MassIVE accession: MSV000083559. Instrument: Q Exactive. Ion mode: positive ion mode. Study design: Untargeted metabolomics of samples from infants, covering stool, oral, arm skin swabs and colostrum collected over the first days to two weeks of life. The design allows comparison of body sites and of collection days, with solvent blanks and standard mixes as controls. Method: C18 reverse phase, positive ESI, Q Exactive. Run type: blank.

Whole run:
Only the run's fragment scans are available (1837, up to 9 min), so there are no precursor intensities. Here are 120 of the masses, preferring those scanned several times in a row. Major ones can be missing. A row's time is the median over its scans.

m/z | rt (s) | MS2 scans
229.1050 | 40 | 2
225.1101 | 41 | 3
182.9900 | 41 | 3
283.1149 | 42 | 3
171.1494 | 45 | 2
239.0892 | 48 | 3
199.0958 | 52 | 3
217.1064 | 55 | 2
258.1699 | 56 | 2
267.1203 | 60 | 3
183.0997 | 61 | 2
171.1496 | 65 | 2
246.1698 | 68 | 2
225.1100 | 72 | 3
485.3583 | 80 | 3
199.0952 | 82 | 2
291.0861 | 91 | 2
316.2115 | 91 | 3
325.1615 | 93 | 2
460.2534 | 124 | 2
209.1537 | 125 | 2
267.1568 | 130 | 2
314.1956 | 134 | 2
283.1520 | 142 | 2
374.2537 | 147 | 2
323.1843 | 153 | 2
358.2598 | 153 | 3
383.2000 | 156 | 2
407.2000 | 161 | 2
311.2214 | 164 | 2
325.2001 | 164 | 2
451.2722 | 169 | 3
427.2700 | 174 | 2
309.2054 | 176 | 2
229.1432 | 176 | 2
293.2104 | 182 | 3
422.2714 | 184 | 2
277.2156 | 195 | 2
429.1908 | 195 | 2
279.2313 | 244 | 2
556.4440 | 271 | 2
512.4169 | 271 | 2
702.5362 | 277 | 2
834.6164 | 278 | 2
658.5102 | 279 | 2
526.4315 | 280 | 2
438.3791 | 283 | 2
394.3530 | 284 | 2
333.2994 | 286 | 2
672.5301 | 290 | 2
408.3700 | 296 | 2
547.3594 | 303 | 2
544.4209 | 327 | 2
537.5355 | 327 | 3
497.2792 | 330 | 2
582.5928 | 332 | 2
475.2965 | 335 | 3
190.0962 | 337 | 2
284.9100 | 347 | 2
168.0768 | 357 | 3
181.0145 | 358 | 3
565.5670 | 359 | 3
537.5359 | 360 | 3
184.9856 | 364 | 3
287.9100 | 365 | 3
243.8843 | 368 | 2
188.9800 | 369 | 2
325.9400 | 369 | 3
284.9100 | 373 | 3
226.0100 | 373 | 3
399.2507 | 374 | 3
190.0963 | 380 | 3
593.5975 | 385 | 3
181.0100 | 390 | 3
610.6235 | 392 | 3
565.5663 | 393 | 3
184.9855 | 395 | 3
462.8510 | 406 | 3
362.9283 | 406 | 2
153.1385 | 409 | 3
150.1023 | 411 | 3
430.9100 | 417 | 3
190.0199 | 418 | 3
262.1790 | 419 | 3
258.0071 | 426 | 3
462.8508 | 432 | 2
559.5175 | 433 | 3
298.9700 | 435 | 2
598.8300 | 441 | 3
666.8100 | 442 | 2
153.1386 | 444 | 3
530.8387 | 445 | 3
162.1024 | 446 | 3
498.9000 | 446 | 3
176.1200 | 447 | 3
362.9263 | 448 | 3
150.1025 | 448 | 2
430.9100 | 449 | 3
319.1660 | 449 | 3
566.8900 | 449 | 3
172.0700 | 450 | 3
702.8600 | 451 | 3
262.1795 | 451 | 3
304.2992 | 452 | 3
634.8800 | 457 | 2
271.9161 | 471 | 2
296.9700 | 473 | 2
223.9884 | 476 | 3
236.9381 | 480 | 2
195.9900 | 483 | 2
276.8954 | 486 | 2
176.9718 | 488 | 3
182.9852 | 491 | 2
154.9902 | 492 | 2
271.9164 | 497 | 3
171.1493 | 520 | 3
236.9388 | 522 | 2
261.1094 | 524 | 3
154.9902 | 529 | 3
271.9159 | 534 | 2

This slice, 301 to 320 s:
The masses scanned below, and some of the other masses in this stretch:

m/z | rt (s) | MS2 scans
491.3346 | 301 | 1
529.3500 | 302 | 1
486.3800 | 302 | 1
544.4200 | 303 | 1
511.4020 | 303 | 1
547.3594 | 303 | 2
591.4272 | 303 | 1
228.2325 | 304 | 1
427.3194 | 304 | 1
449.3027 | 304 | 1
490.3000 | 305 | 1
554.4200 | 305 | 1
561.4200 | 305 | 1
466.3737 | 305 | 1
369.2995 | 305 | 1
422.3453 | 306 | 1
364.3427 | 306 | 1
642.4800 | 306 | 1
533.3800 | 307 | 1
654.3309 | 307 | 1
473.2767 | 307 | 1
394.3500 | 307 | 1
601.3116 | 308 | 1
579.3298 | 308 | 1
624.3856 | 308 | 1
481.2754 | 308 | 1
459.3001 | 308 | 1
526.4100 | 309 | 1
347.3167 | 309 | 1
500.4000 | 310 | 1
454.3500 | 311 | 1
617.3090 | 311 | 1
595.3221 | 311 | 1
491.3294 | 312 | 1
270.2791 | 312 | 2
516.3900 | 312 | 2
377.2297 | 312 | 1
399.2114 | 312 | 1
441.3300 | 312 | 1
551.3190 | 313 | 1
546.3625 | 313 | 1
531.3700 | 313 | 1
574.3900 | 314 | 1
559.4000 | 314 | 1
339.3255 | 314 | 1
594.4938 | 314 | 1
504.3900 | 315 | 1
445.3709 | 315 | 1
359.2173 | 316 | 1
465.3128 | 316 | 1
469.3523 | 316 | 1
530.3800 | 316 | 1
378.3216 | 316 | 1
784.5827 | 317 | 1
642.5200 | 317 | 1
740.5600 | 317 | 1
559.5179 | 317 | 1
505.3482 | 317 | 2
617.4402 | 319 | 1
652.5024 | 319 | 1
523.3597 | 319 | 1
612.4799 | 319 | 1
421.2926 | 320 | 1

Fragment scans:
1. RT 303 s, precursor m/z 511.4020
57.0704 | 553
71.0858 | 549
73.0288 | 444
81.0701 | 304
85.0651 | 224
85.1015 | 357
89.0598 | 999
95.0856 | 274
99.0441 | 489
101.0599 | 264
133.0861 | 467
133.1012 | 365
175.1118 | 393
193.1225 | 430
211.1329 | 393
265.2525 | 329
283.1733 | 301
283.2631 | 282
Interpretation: Small ions: 133.1012 C10H13+, 95.0856 C7H11+, 89.0598 C4H9O2+, 85.1015 C6H13+, 81.0701 C6H9+, 73.0288 C3H5O2+, 71.0858 C5H11+, 57.0704 C4H9+. Commonly read as 89.0598 (polyethylene glycol unit), though other structures fit. Tentative formulas, best first: C30H55O6+, score 0.31. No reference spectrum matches.

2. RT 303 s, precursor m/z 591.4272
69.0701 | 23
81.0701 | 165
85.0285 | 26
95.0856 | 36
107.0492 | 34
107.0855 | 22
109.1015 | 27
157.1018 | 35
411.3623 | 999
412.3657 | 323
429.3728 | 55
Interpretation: [M+H]+ of C35H58O7; a weak lead is CCC(CCC(C)C1CCC2C3C(=O)C=C4CC(OC5OC(CO)C(O)C(O)C5O)CCC4(C)C3CCC12C)C(C)C or something close to it.
Annotated peaks: 429.3728 = C29H49O2+ (C6H10O5 lost); 411.3623 = C29H47O+ (C6H12O6 lost); 81.0701 = C6H9+

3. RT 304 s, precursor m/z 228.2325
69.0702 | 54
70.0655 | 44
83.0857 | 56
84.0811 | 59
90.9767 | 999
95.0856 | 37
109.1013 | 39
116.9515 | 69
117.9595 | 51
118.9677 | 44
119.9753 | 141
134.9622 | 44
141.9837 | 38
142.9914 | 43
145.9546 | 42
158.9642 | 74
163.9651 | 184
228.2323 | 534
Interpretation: Ion formula probably C14H30NO+. A better scan would help confirm this. Much of the strong signal is not assigned to this ion.

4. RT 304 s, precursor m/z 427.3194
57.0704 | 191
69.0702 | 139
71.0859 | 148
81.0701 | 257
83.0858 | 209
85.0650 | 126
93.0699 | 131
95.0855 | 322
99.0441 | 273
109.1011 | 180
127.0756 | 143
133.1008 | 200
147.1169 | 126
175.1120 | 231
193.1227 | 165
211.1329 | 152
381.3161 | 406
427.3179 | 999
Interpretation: Ion formula probably C28H43O3+. A better scan would help confirm this.
Annotated peaks: 427.3179 = C28H43O3+ (precursor); 381.3161 = C27H41O+ (CH2O2 lost); 211.1329 = C12H19O3+; 193.1227 = C12H17O2+; 175.1120 = C12H15O+; 147.1169 = C11H15+; 133.1008 = C10H13+; 127.0756 = C7H11O2+; 109.1011 = C8H13+; 99.0441 = C5H7O2+; 95.0855 = C7H11+; 93.0699 = C7H9+; 85.0650 = C5H9O+; 83.0858 = C6H11+; 81.0701 = C6H9+; 71.0859 = C5H11+; 69.0702 = C5H9+; 57.0704 = C4H9+

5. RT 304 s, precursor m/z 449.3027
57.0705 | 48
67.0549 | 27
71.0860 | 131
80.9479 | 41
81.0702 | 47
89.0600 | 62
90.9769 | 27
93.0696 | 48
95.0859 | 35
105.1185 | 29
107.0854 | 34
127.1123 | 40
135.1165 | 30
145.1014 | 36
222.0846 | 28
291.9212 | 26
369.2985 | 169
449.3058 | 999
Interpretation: Likely formula C28H42O3 ([M+Na]+, ion C28H42NaO3+). A better scan would help confirm this.
Annotated peaks: 449.3058 = C28H42NaO3+ (precursor); 145.1014 = C11H13+; 135.1165 = C10H15+; 127.1123 = C8H15O+; 107.0854 = C8H11+; 95.0859 = C7H11+; 93.0696 = C7H9+; 81.0702 = C6H9+; 71.0860 = C5H11+; 67.0549 = C5H7+; 57.0705 = C4H9+

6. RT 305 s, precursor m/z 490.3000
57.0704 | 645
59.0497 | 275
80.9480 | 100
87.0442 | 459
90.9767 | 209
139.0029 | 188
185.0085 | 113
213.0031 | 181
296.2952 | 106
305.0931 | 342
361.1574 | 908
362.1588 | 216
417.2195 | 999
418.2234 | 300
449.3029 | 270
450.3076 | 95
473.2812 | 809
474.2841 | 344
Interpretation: Ion formula probably C24H44NO9+. This ion alone may not settle the call. Much of the strong signal is not assigned to this ion.

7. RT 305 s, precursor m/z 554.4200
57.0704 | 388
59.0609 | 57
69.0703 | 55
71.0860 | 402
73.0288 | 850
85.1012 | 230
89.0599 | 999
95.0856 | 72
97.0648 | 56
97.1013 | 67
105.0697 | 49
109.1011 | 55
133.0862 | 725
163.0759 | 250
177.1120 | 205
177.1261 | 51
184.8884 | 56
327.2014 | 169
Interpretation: Small ions: 109.1011 C8H13+, 97.1013 C7H13+, 95.0856 C7H11+, 89.0599 C4H9O2+, 85.1012 C6H13+, 73.0288 C3H5O2+, 71.0860 C5H11+, 69.0703 C5H9+, 59.0609 C2H7N2+, 57.0704 C4H9+. Commonly read as 89.0599 (polyethylene glycol unit), though other structures fit. No confident formula. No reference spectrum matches.

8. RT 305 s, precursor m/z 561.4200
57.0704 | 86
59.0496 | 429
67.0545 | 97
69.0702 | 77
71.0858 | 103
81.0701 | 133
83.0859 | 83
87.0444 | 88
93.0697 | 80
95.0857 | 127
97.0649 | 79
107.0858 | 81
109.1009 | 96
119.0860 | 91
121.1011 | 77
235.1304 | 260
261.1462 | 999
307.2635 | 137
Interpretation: Small ions: 121.1011 C9H13+, 119.0860 C9H11+, 109.1009 C8H13+, 107.0858 C8H11+, 95.0857 C7H11+, 93.0697 C7H9+, 87.0444 C4H7O2+, 83.0859 C6H11+, 81.0701 C6H9+, 71.0858 C5H11+, 69.0702 C5H9+, 67.0545 C5H7+, 59.0496 C3H7O+, 57.0704 C4H9+. No confident formula. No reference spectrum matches.

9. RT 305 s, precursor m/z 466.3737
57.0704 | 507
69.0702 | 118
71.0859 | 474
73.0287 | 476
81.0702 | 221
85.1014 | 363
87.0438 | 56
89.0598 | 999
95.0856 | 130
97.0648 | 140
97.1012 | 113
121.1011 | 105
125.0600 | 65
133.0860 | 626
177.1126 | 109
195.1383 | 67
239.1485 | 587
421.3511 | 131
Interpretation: Likely formula C24H48O7 ([M+NH4]+, ion C24H52NO7+). A better scan would help confirm this.
Annotated peaks: 421.3511 = C23H49O6+ (CH3NO lost); 239.1485 = C10H23O6+; 195.1383 = C12H19O2+; 125.0600 = C7H9O2+; 121.1011 = C9H13+; 97.1012 = C7H13+; 97.0648 = C6H9O+; 95.0856 = C7H11+; 87.0438 = C4H7O2+; 85.1014 = C6H13+; 81.0702 = C6H9+; 73.0287 = C3H5O2+; 71.0859 = C5H11+; 69.0702 = C5H9+; 57.0704 = C4H9+
Chance of each structure for C24H48O7 [M+NH4]+: CCCCCCCCCCCCCC(=O)OCCOCCOCCOCCOCCO: 0.31; other: 0.69

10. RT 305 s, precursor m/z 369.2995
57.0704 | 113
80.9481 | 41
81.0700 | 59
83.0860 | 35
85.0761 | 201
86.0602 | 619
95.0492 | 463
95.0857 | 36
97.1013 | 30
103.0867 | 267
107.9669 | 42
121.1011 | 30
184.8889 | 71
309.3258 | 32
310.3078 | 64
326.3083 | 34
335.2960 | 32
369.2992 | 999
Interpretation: Ion formula probably C22H41O4+. A better scan would help confirm this.

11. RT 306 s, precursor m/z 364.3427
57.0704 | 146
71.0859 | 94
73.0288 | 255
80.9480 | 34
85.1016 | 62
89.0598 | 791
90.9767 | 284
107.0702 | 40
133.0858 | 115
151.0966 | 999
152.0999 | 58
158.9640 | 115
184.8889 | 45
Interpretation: [M+NH4]+ of C20H42O4; a weak lead is 2-[2-(2-tetradecoxyethoxy)ethoxy]ethanol, CCCCCCCCCCCCCCOCCOCCOCCO or something close to it. Likely class: Organooxygen compounds.
Annotated peaks: 151.0966 = C6H15O4+; 107.0702 = C4H11O3+; 85.1016 = C6H13+; 73.0288 = C3H5O2+; 71.0859 = C5H11+; 57.0704 = C4H9+

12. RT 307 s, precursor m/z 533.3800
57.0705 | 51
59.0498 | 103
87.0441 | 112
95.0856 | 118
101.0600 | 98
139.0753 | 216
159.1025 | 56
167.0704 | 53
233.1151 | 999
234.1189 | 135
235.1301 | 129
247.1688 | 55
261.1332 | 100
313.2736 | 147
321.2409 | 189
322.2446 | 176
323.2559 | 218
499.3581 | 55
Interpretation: Small ions: 159.1025 C8H15O3+, 95.0856 C7H11+, 87.0441 C4H7O2+, 59.0498 C3H7O+, 57.0705 C4H9+. No confident formula. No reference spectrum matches.

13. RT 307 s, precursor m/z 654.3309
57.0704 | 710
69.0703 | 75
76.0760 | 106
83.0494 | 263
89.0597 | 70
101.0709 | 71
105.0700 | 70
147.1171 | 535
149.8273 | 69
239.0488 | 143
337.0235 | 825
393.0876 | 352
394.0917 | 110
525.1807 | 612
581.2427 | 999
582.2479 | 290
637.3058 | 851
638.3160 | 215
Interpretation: Ion formula probably C33H54NO8P2+.
Annotated peaks: 638.3160 = C33H52O8P2+•; 637.3058 = C33H51O8P2+ (NH3 lost); 581.2427 = C29H43O8P2+ (C4H11N lost); 525.1807 = C25H35O8P2+ (C8H19N lost); 393.0876 = C15H23O8P2+; 337.0235 = C11H15O8P2+; 147.1171 = C11H15+; 105.0700 = C8H9+; 83.0494 = C5H7O+; 69.0703 = C5H9+; 57.0704 = C4H9+
Chance of each structure for C33H50O8P2 [M+NH4]+: CC(C)(C)c1ccc(OP2(=O)OCC3(CO2)COP(=O)(Oc2ccc(C(C)(C)C)cc2C(C)(C)C)OC3)c(C(C)(C)C)c1: 0.51; other: 0.49

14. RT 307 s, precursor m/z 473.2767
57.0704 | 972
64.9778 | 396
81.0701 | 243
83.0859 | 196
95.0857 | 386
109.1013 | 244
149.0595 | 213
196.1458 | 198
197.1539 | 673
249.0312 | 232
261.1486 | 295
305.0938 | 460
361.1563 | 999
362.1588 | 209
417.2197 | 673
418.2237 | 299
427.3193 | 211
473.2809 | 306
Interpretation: Ion formula probably C28H38N2NaO3+.
Annotated peaks: 473.2809 = C28H38N2NaO3+ (precursor); 261.1486 = C16H21O3+; 197.1539 = C12H21O2+; 149.0595 = C9H9O2+; 109.1013 = C8H13+; 95.0857 = C7H11+; 83.0859 = C6H11+; 81.0701 = C6H9+; 57.0704 = C4H9+

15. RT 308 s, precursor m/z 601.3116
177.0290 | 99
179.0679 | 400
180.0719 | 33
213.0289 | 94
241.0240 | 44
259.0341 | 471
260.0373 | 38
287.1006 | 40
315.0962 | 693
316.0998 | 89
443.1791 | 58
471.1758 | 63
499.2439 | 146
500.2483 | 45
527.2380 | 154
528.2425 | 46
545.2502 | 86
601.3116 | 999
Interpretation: Likely formula C28H51O10P ([M+Na]+, ion C28H51NaO10P+).
Annotated peaks: 601.3116 = C28H51NaO10P+ (precursor); 545.2502 = C24H43NaO10P+ (C4H8 lost); 527.2380 = C24H41NaO9P+ (C4H10O lost); 471.1758 = C20H33NaO9P+ (C8H18O lost); 443.1791 = C19H33NaO8P+ (C9H18O2 lost); 315.0962 = C12H21NaO6P+; 259.0341 = C8H13NaO6P+; 241.0240 = C8H11NaO5P+; 213.0289 = C7H11NaO4P+; 179.0679 = C8H12NaO3+; 177.0290 = C4H11NaO4P+

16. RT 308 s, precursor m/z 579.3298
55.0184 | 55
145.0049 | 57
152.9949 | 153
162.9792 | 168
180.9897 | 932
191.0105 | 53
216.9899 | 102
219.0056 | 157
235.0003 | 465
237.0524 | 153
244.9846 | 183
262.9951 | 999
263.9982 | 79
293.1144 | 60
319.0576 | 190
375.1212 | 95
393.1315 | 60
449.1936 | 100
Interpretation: Comes out with scan 15, and the two masses fit one molecule, C28H51O10P, as [M+Na]+ there and [M+H]+ here. The ion is then C28H52O10P+.
Annotated peaks: 449.1936 = C20H34O9P+ (C8H18O lost); 393.1315 = C16H26O9P+ (C12H26O lost); 293.1144 = C12H22O6P+; 262.9951 = C8H8O8P+; 244.9846 = C8H6O7P+; 237.0524 = C8H14O6P+; 235.0003 = C7H8O7P+; 219.0056 = C7H8O6P+; 216.9899 = C7H6O6P+; 191.0105 = C6H8O5P+; 180.9897 = C4H6O6P+; 162.9792 = C4H4O5P+; 152.9949 = C3H6O5P+; 145.0049 = C5H6O3P+; 55.0184 = C3H3O+
Chance of each structure for C28H51O10P [M+H]+: CCCCOC(=O)CC(C(=O)OCCCC)P(=O)(OCCCC)C(CC(=O)OCCCC)C(=O)OCCCC (in silico): 0.18; other: 0.82

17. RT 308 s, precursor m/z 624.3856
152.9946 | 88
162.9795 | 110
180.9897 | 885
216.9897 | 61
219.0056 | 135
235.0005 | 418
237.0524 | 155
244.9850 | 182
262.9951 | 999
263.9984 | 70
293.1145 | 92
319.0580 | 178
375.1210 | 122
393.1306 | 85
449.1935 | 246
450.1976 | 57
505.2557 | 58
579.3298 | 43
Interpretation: Ion formula probably C30H59NO10P+.
Annotated peaks: 579.3298 = C28H52O10P+ (C2H7N lost); 293.1145 = C12H22O6P+; 262.9951 = C8H8O8P+; 244.9850 = C8H6O7P+; 237.0524 = C8H14O6P+; 235.0005 = C7H8O7P+; 219.0056 = C7H8O6P+; 216.9897 = C7H6O6P+; 180.9897 = C4H6O6P+; 162.9795 = C4H4O5P+; 152.9946 = C3H6O5P+

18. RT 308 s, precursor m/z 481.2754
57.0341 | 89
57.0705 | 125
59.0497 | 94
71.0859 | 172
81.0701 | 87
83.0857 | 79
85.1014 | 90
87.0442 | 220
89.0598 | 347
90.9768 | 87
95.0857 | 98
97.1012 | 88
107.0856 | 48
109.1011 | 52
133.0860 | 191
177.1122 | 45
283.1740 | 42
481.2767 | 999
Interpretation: Likely formula C24H42O8 ([M+Na]+, ion C24H42NaO8+). This ion alone may not settle the call.
Annotated peaks: 481.2767 = C24H42NaO8+ (precursor); 283.1740 = C12H27O7+ (C12H15NaO lost); 177.1122 = C8H17O4+; 133.0860 = C6H13O3+; 109.1011 = C8H13+; 107.0856 = C8H11+; 97.1012 = C7H13+; 95.0857 = C7H11+; 89.0598 = C4H9O2+; 87.0442 = C4H7O2+; 85.1014 = C6H13+; 83.0857 = C6H11+; 81.0701 = C6H9+; 71.0859 = C5H11+; 59.0497 = C3H7O+; 57.0705 = C4H9+; 57.0341 = C3H5O+

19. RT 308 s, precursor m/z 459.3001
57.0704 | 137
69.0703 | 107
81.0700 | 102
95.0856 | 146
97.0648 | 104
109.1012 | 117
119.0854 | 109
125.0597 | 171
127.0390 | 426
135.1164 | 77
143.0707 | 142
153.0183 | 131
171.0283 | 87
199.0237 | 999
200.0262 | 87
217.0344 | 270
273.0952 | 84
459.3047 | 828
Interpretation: Small ions: 135.1164 C10H15+, 119.0854 C9H11+, 109.1012 C8H13+, 95.0856 C7H11+, 81.0700 C6H9+, 69.0703 C5H9+, 57.0704 C4H9+. No confident formula. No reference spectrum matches.

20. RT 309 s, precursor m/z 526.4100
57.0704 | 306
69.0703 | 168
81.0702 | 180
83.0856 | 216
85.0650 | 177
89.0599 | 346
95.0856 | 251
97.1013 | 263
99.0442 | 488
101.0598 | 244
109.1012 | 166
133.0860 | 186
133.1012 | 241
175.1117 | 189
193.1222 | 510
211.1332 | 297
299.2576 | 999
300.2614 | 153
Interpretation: Likely formula C30H52O6 ([M+NH4]+, ion C30H56NO6+).
Annotated peaks: 299.2576 = C18H35O3+; 211.1332 = C12H19O3+; 193.1222 = C12H17O2+; 175.1117 = C12H15O+; 133.1012 = C10H13+; 109.1012 = C8H13+; 101.0598 = C5H9O2+; 99.0442 = C5H7O2+; 97.1013 = C7H13+; 95.0856 = C7H11+; 85.0650 = C5H9O+; 83.0856 = C6H11+; 81.0702 = C6H9+; 69.0703 = C5H9+; 57.0704 = C4H9+

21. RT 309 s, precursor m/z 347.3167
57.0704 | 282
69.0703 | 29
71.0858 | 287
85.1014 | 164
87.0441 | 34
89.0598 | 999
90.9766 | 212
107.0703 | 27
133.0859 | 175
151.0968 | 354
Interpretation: Elutes with scan 11, and together they fit one molecule, C20H42O4, as [M+NH4]+ there and [M+H]+ here. That would make the ion C20H43O4+.
Annotated peaks: 151.0968 = C6H15O4+ (C14H28 lost); 85.1014 = C6H13+; 71.0858 = C5H11+; 57.0704 = C4H9+
Chance of each structure for C20H42O4 [M+H]+: 2-[2-(2-tetradecoxyethoxy)ethoxy]ethanol, CCCCCCCCCCCCCCOCCOCCOCCO: 0.43; other: 0.57

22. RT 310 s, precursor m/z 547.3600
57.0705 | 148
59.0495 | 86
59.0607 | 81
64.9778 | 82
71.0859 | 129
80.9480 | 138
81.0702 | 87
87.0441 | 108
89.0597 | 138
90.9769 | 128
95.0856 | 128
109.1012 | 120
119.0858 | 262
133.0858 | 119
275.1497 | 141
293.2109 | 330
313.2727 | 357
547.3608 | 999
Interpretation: Ion formula probably C30H52NaO7+. This spectrum alone may not be enough to confirm it.
Annotated peaks: 547.3608 = C30H52NaO7+ (precursor); 313.2727 = C19H37O3+; 275.1497 = C13H23O6+; 119.0858 = C9H11+; 109.1012 = C8H13+; 95.0856 = C7H11+; 87.0441 = C4H7O2+; 81.0702 = C6H9+; 71.0859 = C5H11+; 59.0495 = C3H7O+; 57.0705 = C4H9+

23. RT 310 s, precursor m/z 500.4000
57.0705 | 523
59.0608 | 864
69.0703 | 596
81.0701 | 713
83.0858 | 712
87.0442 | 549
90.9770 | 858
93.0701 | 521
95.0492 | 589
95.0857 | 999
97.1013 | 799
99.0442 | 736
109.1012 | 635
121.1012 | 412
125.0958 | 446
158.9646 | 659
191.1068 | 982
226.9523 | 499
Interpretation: Small ions: 121.1012 C9H13+, 109.1012 C8H13+, 97.1013 C7H13+, 95.0857 C7H11+, 93.0701 C7H9+, 87.0442 C4H7O2+, 83.0858 C6H11+, 81.0701 C6H9+, 69.0703 C5H9+, 59.0608 C2H7N2+, 57.0705 C4H9+. No confident formula. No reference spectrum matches.

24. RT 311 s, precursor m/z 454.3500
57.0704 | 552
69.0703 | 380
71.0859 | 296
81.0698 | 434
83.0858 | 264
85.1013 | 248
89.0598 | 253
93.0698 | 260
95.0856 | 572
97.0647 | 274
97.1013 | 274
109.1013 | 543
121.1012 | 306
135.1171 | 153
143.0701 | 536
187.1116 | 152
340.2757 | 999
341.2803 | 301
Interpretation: Small ions: 135.1171 C10H15+, 121.1012 C9H13+, 109.1013 C8H13+, 97.1013 C7H13+, 95.0856 C7H11+, 93.0698 C7H9+, 89.0598 C4H9O2+, 85.1013 C6H13+, 83.0858 C6H11+, 81.0698 C6H9+, 71.0859 C5H11+, 69.0703 C5H9+, 57.0704 C4H9+. Commonly read as 89.0598 (polyethylene glycol unit), though other structures fit. No confident formula. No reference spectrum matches.

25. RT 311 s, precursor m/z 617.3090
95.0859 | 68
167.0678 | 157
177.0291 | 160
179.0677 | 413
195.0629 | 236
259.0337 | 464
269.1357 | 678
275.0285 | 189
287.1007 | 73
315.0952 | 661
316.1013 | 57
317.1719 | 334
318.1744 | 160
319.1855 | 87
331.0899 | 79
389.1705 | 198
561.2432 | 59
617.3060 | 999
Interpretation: Small ions: 95.0859 C7H11+. No confident formula. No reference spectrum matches.

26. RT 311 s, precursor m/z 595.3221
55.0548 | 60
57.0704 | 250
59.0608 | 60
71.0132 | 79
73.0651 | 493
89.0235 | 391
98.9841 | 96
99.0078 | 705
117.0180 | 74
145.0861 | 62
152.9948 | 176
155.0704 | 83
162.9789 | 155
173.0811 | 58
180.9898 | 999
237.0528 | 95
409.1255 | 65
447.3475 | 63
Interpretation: Ion formula probably C28H52O11P+.
Annotated peaks: 409.1255 = C16H26O10P+ (C12H26O lost); 237.0528 = C8H14O6P+; 180.9898 = C4H6O6P+; 173.0811 = C8H13O4+; 162.9789 = C4H4O5P+; 155.0704 = C8H11O3+; 152.9948 = C3H6O5P+; 145.0861 = C7H13O3+; 117.0180 = C4H5O4+; 99.0078 = C4H3O3+; 98.9841 = H4O4P+; 89.0235 = C3H5O3+; 73.0651 = C4H9O+; 71.0132 = C3H3O2+; 57.0704 = C4H9+; 55.0548 = C4H7+

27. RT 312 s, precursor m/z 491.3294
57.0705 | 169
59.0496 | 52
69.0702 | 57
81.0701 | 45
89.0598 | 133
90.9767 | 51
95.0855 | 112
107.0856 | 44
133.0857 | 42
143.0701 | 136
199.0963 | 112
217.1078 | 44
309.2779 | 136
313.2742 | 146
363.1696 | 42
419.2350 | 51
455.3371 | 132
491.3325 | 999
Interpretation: Small ions: 107.0856 C8H11+, 95.0855 C7H11+, 89.0598 C4H9O2+, 81.0701 C6H9+, 69.0702 C5H9+, 59.0496 C3H7O+, 57.0705 C4H9+. Commonly read as 89.0598 (polyethylene glycol unit), though other structures fit. No confident formula. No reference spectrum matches.

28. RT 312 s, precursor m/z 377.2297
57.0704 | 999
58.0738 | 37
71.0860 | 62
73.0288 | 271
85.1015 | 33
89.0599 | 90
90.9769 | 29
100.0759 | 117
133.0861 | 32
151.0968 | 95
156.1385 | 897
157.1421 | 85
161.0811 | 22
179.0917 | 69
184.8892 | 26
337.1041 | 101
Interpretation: Ion formula probably C22H33O5+. May be an in-source fragment.
Annotated peaks: 179.0917 = C7H15O5+ (C15H18 lost); 151.0968 = C6H15O4+; 73.0288 = C3H5O2+; 71.0860 = C5H11+; 57.0704 = C4H9+

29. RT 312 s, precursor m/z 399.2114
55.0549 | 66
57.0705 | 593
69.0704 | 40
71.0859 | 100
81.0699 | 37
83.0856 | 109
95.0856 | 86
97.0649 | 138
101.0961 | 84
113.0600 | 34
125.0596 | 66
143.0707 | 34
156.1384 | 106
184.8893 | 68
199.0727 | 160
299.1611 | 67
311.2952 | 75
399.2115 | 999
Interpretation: Small ions: 143.0707 C7H11O3+, 95.0856 C7H11+, 83.0856 C6H11+, 81.0699 C6H9+, 71.0859 C5H11+, 69.0704 C5H9+, 57.0705 C4H9+, 55.0549 C4H7+. Tentative formulas, best first: C19H31N2O7+, score 0.10. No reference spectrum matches.

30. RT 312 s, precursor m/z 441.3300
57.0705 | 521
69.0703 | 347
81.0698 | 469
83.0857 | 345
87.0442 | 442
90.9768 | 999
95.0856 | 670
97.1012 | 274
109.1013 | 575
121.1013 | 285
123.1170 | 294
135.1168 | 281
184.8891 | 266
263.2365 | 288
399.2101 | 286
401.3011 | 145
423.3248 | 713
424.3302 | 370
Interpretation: Small ions: 135.1168 C10H15+, 123.1170 C9H15+, 121.1013 C9H13+, 109.1013 C8H13+, 97.1012 C7H13+, 95.0856 C7H11+, 87.0442 C4H7O2+, 83.0857 C6H11+, 81.0698 C6H9+, 69.0703 C5H9+, 57.0705 C4H9+. No confident formula. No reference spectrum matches.

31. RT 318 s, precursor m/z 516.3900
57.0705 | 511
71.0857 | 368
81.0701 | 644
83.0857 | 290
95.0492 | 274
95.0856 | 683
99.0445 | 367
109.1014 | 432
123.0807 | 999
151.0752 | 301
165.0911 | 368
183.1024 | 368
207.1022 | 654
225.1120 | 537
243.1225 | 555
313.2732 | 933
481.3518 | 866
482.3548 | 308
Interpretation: Ion formula probably C28H54NO7+.
Annotated peaks: 481.3518 = C28H49O6+ (H2O + NH3 lost); 313.2732 = C19H37O3+; 243.1225 = C12H19O5+; 225.1120 = C12H17O4+; 207.1022 = C12H15O3+; 183.1024 = C10H15O3+; 165.0911 = C10H13O2+; 151.0752 = C9H11O2+; 123.0807 = C8H11O+; 109.1014 = C8H13+; 99.0445 = C5H7O2+; 95.0856 = C7H11+; 95.0492 = C6H7O+; 83.0857 = C6H11+; 81.0701 = C6H9+; 71.0857 = C5H11+; 57.0705 = C4H9+

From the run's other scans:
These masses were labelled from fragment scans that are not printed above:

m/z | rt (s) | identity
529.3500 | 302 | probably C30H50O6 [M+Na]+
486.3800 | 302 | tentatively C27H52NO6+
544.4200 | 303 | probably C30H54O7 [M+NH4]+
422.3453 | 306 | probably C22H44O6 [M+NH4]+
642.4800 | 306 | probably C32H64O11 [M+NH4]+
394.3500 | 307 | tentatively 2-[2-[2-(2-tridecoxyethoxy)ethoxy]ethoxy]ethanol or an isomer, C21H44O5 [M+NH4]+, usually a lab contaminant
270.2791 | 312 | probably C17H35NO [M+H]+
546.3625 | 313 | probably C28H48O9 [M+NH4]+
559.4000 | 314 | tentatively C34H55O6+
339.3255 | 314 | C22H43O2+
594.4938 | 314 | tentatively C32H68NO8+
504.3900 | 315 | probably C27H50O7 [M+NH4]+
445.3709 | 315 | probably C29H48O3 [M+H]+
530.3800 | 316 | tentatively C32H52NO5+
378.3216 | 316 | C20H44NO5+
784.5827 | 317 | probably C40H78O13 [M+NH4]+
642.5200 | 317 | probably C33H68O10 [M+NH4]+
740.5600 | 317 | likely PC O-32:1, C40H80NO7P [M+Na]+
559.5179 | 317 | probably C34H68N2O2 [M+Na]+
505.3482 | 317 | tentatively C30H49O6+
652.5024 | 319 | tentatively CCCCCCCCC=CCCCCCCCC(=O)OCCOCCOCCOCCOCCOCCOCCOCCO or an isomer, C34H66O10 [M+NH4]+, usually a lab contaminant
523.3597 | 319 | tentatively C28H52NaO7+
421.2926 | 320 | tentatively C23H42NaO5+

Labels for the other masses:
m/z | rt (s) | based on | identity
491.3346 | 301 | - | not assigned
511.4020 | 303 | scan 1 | not assigned
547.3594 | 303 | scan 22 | tentatively C30H52NaO7+
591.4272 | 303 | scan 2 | tentatively CCC(CCC(C)C1CCC2C3C(=O)C=C4CC(OC5OC(CO)C(O)C(O)C5O)CCC4(C)C3CCC12C)C(C)C or an isomer, C35H58O7 [M+H]+
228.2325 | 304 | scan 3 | tentatively C14H30NO+ (the spectrum may be mixed)
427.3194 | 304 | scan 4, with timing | probably [M+H]+ of the molecule that gives 449.3027 (C28H42O3)
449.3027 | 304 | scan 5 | probably C28H42O3 [M+Na]+
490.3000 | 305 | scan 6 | tentatively C24H44NO9+ (the spectrum may be mixed)
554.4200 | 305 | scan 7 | not assigned
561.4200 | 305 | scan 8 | not assigned
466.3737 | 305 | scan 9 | probably C24H48O7 [M+NH4]+
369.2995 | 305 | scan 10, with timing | tentatively C22H41O4+, though it may just be [M+Na]+ of the molecule that gives 364.3427 (tentatively 2-[2-(2-tetradecoxyethoxy)ethoxy]ethanol or an isomer), usually a lab contaminant
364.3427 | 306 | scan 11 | tentatively 2-[2-(2-tetradecoxyethoxy)ethoxy]ethanol or an isomer, C20H42O4 [M+NH4]+, usually a lab contaminant
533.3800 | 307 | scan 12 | not assigned
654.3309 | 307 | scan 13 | tentatively C33H54NO8P2+
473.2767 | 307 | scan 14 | tentatively C28H38N2NaO3+
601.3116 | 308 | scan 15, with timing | probably [M+Na]+ of the molecule that gives 579.3298 (C28H51O10P)
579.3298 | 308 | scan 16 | probably C28H51O10P [M+H]+
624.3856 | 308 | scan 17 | tentatively C30H59NO10P+
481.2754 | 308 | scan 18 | probably C24H42O8 [M+Na]+
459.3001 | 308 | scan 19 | not assigned
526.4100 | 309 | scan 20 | probably C30H52O6 [M+NH4]+
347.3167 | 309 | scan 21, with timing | probably [M+H]+ of the molecule that gives 364.3427 (tentatively 2-[2-(2-tetradecoxyethoxy)ethoxy]ethanol or an isomer), usually a lab contaminant
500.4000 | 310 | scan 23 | not assigned
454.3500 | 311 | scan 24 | not assigned
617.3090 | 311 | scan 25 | not assigned
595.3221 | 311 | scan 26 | tentatively C28H52O11P+
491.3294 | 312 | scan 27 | not assigned
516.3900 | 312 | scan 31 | tentatively C28H54NO7+
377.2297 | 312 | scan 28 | tentatively C22H33O5+
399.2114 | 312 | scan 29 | not assigned
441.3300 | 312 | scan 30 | not assigned
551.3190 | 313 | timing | probably [M+Na]+ of the molecule that gives 546.3625 (C28H48O9)
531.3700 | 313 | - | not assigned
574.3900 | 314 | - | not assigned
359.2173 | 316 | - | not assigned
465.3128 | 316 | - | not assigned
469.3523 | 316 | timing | probably [M+H-H2O]+ of the molecule that gives 504.3900 (C27H50O7)
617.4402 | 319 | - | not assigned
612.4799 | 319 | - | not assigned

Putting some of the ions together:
- At 304 s, 2 masses probably come from one molecule, C28H42O3: 449.3027 [M+Na]+ and 427.3194 [M+H]+.
- At 306 s, 2 masses probably come from one molecule, tentatively 2-[2-(2-tetradecoxyethoxy)ethoxy]ethanol or an isomer (C20H42O4), usually a lab contaminant: 364.3427 [M+NH4]+ and 347.3167 [M+H]+.
- At 308 s, 2 masses probably come from one molecule, C28H51O10P: 579.3298 [M+H]+ and 601.3116 [M+Na]+.
- At 313 s, 2 masses probably come from one molecule, C28H48O9: 546.3625 [M+NH4]+ and 551.3190 [M+Na]+.
- At 315 s, 2 masses probably come from one molecule, C27H50O7: 504.3900 [M+NH4]+ and 469.3523 [M+H-H2O]+.